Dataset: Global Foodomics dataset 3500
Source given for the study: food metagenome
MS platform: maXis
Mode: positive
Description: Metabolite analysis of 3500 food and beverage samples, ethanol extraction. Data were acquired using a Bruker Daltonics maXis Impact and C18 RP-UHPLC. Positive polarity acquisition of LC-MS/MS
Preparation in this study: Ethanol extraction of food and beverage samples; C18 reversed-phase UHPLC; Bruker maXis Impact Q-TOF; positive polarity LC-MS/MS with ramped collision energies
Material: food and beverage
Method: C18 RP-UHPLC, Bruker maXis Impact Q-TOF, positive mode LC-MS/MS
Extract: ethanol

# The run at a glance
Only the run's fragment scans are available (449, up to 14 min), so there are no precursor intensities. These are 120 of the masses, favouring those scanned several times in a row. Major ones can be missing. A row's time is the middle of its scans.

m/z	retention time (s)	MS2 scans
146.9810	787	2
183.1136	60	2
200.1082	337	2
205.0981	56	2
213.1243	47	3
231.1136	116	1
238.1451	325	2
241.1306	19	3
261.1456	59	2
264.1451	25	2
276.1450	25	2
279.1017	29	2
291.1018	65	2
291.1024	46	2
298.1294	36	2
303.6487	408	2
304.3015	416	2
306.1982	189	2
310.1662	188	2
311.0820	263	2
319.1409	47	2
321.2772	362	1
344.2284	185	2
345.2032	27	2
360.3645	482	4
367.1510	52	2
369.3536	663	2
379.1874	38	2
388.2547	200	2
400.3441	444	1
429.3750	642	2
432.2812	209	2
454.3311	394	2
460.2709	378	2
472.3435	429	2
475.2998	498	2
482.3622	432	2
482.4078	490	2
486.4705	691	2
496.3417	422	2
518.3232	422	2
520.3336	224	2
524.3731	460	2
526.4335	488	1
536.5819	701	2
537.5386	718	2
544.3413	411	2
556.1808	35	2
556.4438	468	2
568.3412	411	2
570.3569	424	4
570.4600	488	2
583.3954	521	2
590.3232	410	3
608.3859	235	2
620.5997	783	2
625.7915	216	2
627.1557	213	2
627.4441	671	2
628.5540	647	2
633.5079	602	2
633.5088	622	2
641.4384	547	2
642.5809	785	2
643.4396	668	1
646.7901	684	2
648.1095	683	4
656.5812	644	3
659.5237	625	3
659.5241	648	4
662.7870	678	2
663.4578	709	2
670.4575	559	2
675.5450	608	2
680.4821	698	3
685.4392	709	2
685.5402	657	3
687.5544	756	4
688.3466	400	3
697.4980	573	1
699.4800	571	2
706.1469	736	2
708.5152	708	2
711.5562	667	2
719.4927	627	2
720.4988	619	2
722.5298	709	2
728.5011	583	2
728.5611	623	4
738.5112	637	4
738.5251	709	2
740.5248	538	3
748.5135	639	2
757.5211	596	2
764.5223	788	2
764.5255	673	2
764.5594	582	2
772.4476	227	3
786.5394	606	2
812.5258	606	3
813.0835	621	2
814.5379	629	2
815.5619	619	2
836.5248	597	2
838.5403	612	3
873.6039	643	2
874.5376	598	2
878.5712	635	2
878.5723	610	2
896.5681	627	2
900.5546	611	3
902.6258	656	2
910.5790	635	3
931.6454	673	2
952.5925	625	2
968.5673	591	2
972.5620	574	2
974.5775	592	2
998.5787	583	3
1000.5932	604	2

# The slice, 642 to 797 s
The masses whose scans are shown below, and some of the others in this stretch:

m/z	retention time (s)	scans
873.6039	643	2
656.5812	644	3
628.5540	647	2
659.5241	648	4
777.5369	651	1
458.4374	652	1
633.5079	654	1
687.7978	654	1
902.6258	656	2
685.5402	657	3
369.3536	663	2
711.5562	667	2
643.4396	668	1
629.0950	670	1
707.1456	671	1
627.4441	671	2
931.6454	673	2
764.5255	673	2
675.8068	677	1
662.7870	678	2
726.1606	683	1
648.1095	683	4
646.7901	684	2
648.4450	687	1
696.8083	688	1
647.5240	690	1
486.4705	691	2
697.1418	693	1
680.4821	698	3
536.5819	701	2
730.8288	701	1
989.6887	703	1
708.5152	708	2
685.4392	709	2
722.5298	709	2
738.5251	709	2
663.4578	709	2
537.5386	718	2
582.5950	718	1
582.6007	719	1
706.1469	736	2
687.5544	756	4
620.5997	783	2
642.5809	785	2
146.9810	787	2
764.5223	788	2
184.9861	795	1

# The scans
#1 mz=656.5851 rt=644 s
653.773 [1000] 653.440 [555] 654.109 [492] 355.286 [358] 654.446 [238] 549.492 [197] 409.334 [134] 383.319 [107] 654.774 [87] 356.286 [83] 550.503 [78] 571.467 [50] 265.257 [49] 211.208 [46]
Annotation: The ion is C39H78NO6+. This scan alone may not settle the call. Much of the strong signal is not assigned to this ion.

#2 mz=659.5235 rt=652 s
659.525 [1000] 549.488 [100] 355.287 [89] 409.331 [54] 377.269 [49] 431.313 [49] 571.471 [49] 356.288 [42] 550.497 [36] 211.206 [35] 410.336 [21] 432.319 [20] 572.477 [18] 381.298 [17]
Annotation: Tentative composition C39H72NaO6+.
Peaks:
- 659.525 = C39H72NaO6+ precursor
- 571.471 = C35H64NaO4+ (loss of C4H8O2)
- 431.313 = C25H44NaO4+
- 409.331 = C23H46NaO4+
- 381.298 = C21H42NaO4+
- 355.287 = C21H39O4+
- 211.206 = C14H27O+

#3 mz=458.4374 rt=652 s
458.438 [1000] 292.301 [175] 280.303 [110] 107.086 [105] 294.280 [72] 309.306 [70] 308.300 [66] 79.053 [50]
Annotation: Tentative composition C31H56NO+. (p = 0.83).
Peaks:
- 458.438 = C31H56NO+ precursor
- 294.280 = C19H36NO+
- 292.301 = C20H38N+
- 280.303 = C19H38N+
- 107.086 = C8H11+

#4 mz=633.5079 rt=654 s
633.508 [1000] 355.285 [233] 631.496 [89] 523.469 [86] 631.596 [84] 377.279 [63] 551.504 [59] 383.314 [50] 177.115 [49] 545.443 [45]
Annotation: Tentative composition C37H70NaO6+.
Peaks:
- 633.508 = C37H70NaO6+ precursor
- 523.469 = C31H64NaO4+
- 383.314 = C21H44NaO4+

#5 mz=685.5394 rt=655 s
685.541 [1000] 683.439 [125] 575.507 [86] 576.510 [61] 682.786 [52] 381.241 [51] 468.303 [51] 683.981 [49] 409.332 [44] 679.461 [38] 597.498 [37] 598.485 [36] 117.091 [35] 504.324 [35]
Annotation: Tentative composition C41H74NaO6+. This scan alone may not settle the call.

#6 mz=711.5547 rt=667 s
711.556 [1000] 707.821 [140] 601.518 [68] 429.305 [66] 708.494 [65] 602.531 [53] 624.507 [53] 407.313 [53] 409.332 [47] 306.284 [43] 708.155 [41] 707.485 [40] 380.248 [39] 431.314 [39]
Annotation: The ion is C43H76NaO6+. This scan alone may not settle the call.

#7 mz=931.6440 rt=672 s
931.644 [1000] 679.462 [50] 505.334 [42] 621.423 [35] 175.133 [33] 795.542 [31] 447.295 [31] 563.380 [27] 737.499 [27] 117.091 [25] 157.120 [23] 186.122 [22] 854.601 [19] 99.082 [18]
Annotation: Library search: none. Formula: undetermined. By mass alone: 99.082 C6H11O+.

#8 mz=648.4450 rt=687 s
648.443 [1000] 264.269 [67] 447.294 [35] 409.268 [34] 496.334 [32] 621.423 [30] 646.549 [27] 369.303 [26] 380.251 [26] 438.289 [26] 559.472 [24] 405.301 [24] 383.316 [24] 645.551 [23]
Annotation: Tentative composition C39H63NNaO3S+. This scan alone may not settle the call. (p = 0.59).
Peaks:
- 648.443 = C39H63NNaO3S+ precursor
- 621.423 = C37H60NNaO3S+•
- 409.268 = C23H39NO3S+•
- 405.301 = C26H40NNaO+•
- 383.316 = C24H42NNaO+•
- 380.251 = C24H37NaS+•

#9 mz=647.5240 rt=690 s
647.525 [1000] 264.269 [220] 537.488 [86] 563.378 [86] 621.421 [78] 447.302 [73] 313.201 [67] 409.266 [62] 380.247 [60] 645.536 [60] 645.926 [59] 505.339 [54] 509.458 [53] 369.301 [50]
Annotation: The ion is C38H72NaO6+. This scan alone may not settle the call.

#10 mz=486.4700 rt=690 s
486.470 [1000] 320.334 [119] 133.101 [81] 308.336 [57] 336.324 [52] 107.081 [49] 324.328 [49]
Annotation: Tentative composition C33H60NO+. This scan alone may not settle the call.

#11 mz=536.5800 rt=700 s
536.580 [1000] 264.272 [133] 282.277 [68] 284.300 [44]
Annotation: Tentative composition C36H74NO+.

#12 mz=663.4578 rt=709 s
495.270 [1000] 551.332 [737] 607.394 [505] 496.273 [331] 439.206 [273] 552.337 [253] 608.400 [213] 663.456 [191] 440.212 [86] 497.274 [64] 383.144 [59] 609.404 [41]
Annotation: Putatively Tris(2,4-di-tert-butylphenyl)phosphate (C42H63O4P, [M+H]+): CC(C)(C)c1ccc(OP(=O)(Oc2ccc(C(C)(C)C)cc2C(C)(C)C)Oc2ccc(C(C)(C)C)cc2C(C)(C)C)c(C(C)(C)C)c1.
Peaks:
- 663.456 = C42H64O4P+ precursor
- 607.394 = C38H56O4P+ (loss of C4H8)
- 551.332 = C34H48O4P+
- 495.270 = C30H40O4P+
- 439.206 = C26H32O4P+
- 383.144 = C22H24O4P+

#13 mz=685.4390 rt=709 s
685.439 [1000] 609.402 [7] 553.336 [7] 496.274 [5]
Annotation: Elutes with scan 12, and together they fit one molecule, C42H63O4P, as [M+H]+ there and [M+Na]+ here. So this ion is probably C42H63NaO4P+.

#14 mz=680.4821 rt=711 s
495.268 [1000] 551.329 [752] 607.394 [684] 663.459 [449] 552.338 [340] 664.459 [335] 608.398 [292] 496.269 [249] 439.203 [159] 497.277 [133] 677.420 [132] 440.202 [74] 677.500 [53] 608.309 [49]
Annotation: [M+NH4]+ of C42H63O4P, probably Tris(2,4-di-tert-butylphenyl)phosphate, CC(C)(C)c1ccc(OP(=O)(Oc2ccc(C(C)(C)C)cc2C(C)(C)C)Oc2ccc(C(C)(C)C)cc2C(C)(C)C)c(C(C)(C)C)c1. (p = 0.80).
Peaks:
- 663.459 = C42H64O4P+ (loss of NH3)
- 607.394 = C38H56O4P+ (loss of C4H11N)
- 552.338 = C34H49O4P+•
- 551.329 = C34H48O4P+
- 495.268 = C30H40O4P+
- 440.202 = C25H31NO4P+
Structure candidates for C42H63O4P [M+NH4]+, most likely first:
- Tris(2,4-di-tert-butylphenyl)phosphate, CC(C)(C)c1ccc(OP(=O)(Oc2ccc(C(C)(C)C)cc2C(C)(C)C)Oc2ccc(C(C)(C)C)cc2C(C)(C)C)c(C(C)(C)C)c1, p=0.80
- something else, p=0.20

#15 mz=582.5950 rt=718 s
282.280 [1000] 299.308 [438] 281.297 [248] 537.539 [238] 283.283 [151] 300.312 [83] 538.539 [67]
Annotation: [M+NH4]+ of C36H72N2O2; probably N-[2-(hexadecanoylamino)ethyl]octadecanamide, CCCCCCCCCCCCCCCCCC(=O)NCCNC(=O)CCCCCCCCCCCCCCC or a near isomer. (p = 0.71).
Peaks:
- 537.539 = C34H69N2O2+ (loss of C2H7N)
- 299.308 = C18H39N2O+
- 282.280 = C18H36NO+
- 281.297 = C18H37N2+

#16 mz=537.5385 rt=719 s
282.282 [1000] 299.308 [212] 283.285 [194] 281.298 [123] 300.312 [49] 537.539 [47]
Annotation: [M+H]+ of C34H68N2O2; a weak lead is N-[2-(hexadecanoylamino)ethyl]hexadecanamide, CCCCCCCCCCCCCCCC(=O)NCCNC(=O)CCCCCCCCCCCCCCC or something close to it. (p = 0.68). Class: Fatty Acyls.
Peaks:
- 537.539 = C34H69N2O2+ precursor
- 299.308 = C18H39N2O+
- 282.282 = C18H36NO+
- 281.298 = C18H37N2+

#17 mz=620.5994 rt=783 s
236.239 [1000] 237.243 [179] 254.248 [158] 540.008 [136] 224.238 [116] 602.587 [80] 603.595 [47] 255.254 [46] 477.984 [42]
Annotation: A weak lead: Cer 40:2;O2, C40H77NO3, [M+H]+. (p = 0.54).
Peaks:
- 602.587 = C40H76NO2+ (loss of H2O)
- 254.248 = C16H32NO+
- 236.239 = C16H30N+
- 224.238 = C15H30N+

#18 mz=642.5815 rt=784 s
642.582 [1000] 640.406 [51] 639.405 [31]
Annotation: Comes out with scan 17, and the two masses fit one molecule, C40H77NO3, as [M+H]+ there and [M+Na]+ here. The ion is then C40H77NNaO3+.

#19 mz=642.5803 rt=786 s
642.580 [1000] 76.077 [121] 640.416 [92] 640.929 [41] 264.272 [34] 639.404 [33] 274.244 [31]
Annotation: Appears at about the same time as scan 17, and together they fit one molecule, C40H77NO3, as [M+H]+ there and [M+Na]+ here. The ion is then C40H77NNaO3+.

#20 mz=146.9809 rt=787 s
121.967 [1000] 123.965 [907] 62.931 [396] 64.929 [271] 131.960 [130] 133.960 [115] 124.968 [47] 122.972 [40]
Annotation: Reads as inorganic or metal-containing ion. (p = 0.80)

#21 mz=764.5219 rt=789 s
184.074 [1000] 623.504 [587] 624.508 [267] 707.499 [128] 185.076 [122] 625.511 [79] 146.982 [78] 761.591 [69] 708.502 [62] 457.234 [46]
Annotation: The ion is C43H75NO8P+. This scan alone may not settle the call. (p = 0.92).
Peaks:
- 184.074 = C5H15NO4P+

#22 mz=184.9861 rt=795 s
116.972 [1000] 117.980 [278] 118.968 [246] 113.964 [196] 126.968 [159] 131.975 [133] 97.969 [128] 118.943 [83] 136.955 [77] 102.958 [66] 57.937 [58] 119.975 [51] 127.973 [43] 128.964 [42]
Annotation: Reads as inorganic or metal-containing ion. (p = 0.80)

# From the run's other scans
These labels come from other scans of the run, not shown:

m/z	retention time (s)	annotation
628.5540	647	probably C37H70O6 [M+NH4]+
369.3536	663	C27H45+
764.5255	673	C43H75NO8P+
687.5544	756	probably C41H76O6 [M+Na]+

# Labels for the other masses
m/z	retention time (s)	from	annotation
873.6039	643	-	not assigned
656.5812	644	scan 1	probably C39H78NO6+ (the spectrum may be mixed)
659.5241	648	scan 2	tentatively C39H72NaO6+
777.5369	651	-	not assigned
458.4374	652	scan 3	tentatively C31H56NO+
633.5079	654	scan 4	tentatively C37H70NaO6+
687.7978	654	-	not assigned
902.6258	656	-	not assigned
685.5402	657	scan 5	tentatively C41H74NaO6+
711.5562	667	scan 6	probably C43H76NaO6+
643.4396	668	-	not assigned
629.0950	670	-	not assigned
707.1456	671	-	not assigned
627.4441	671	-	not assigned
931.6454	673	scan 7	not assigned
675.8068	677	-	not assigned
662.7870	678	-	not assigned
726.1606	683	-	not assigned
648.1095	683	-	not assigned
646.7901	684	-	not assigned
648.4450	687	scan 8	tentatively C39H63NNaO3S+
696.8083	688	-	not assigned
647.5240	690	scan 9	probably C38H72NaO6+
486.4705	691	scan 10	tentatively C33H60NO+
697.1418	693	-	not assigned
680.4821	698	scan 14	likely Tris(2,4-di-tert-butylphenyl)phosphate, C42H63O4P [M+NH4]+, usually a lab contaminant
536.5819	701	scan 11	tentatively C36H74NO+
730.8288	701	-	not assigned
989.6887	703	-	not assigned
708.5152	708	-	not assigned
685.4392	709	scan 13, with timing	probably [M+Na]+ of the molecule that gives 663.4578 (putatively Tris(2,4-di-tert-butylphenyl)phosphate), usually a lab contaminant
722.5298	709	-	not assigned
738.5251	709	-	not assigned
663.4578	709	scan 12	putatively Tris(2,4-di-tert-butylphenyl)phosphate, C42H63O4P [M+H]+, usually a lab contaminant
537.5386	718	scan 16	tentatively N-[2-(hexadecanoylamino)ethyl]hexadecanamide or an isomer, C34H68N2O2 [M+H]+, usually a lab contaminant
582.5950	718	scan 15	likely N-[2-(hexadecanoylamino)ethyl]octadecanamide or an isomer, C36H72N2O2 [M+NH4]+, usually a lab contaminant
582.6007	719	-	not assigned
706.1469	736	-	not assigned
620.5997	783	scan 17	tentatively Cer 40:2;O2, C40H77NO3 [M+H]+
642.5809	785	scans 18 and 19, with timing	probably [M+Na]+ of the molecule that gives 620.5997 (tentatively Cer 40:2;O2)
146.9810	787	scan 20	probably an inorganic or metal-containing ion
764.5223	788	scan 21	probably C43H75NO8P+
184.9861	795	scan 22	probably an inorganic or metal-containing ion

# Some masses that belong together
- At 709 s, 2 masses probably come from one molecule, putatively Tris(2,4-di-tert-butylphenyl)phosphate (C42H63O4P), usually a lab contaminant: 663.4578 [M+H]+ and 685.4392 [M+Na]+.
- At 783 s, 2 masses probably come from one molecule, tentatively Cer 40:2;O2 (C40H77NO3): 620.5997 [M+H]+ and 642.5809 [M+Na]+.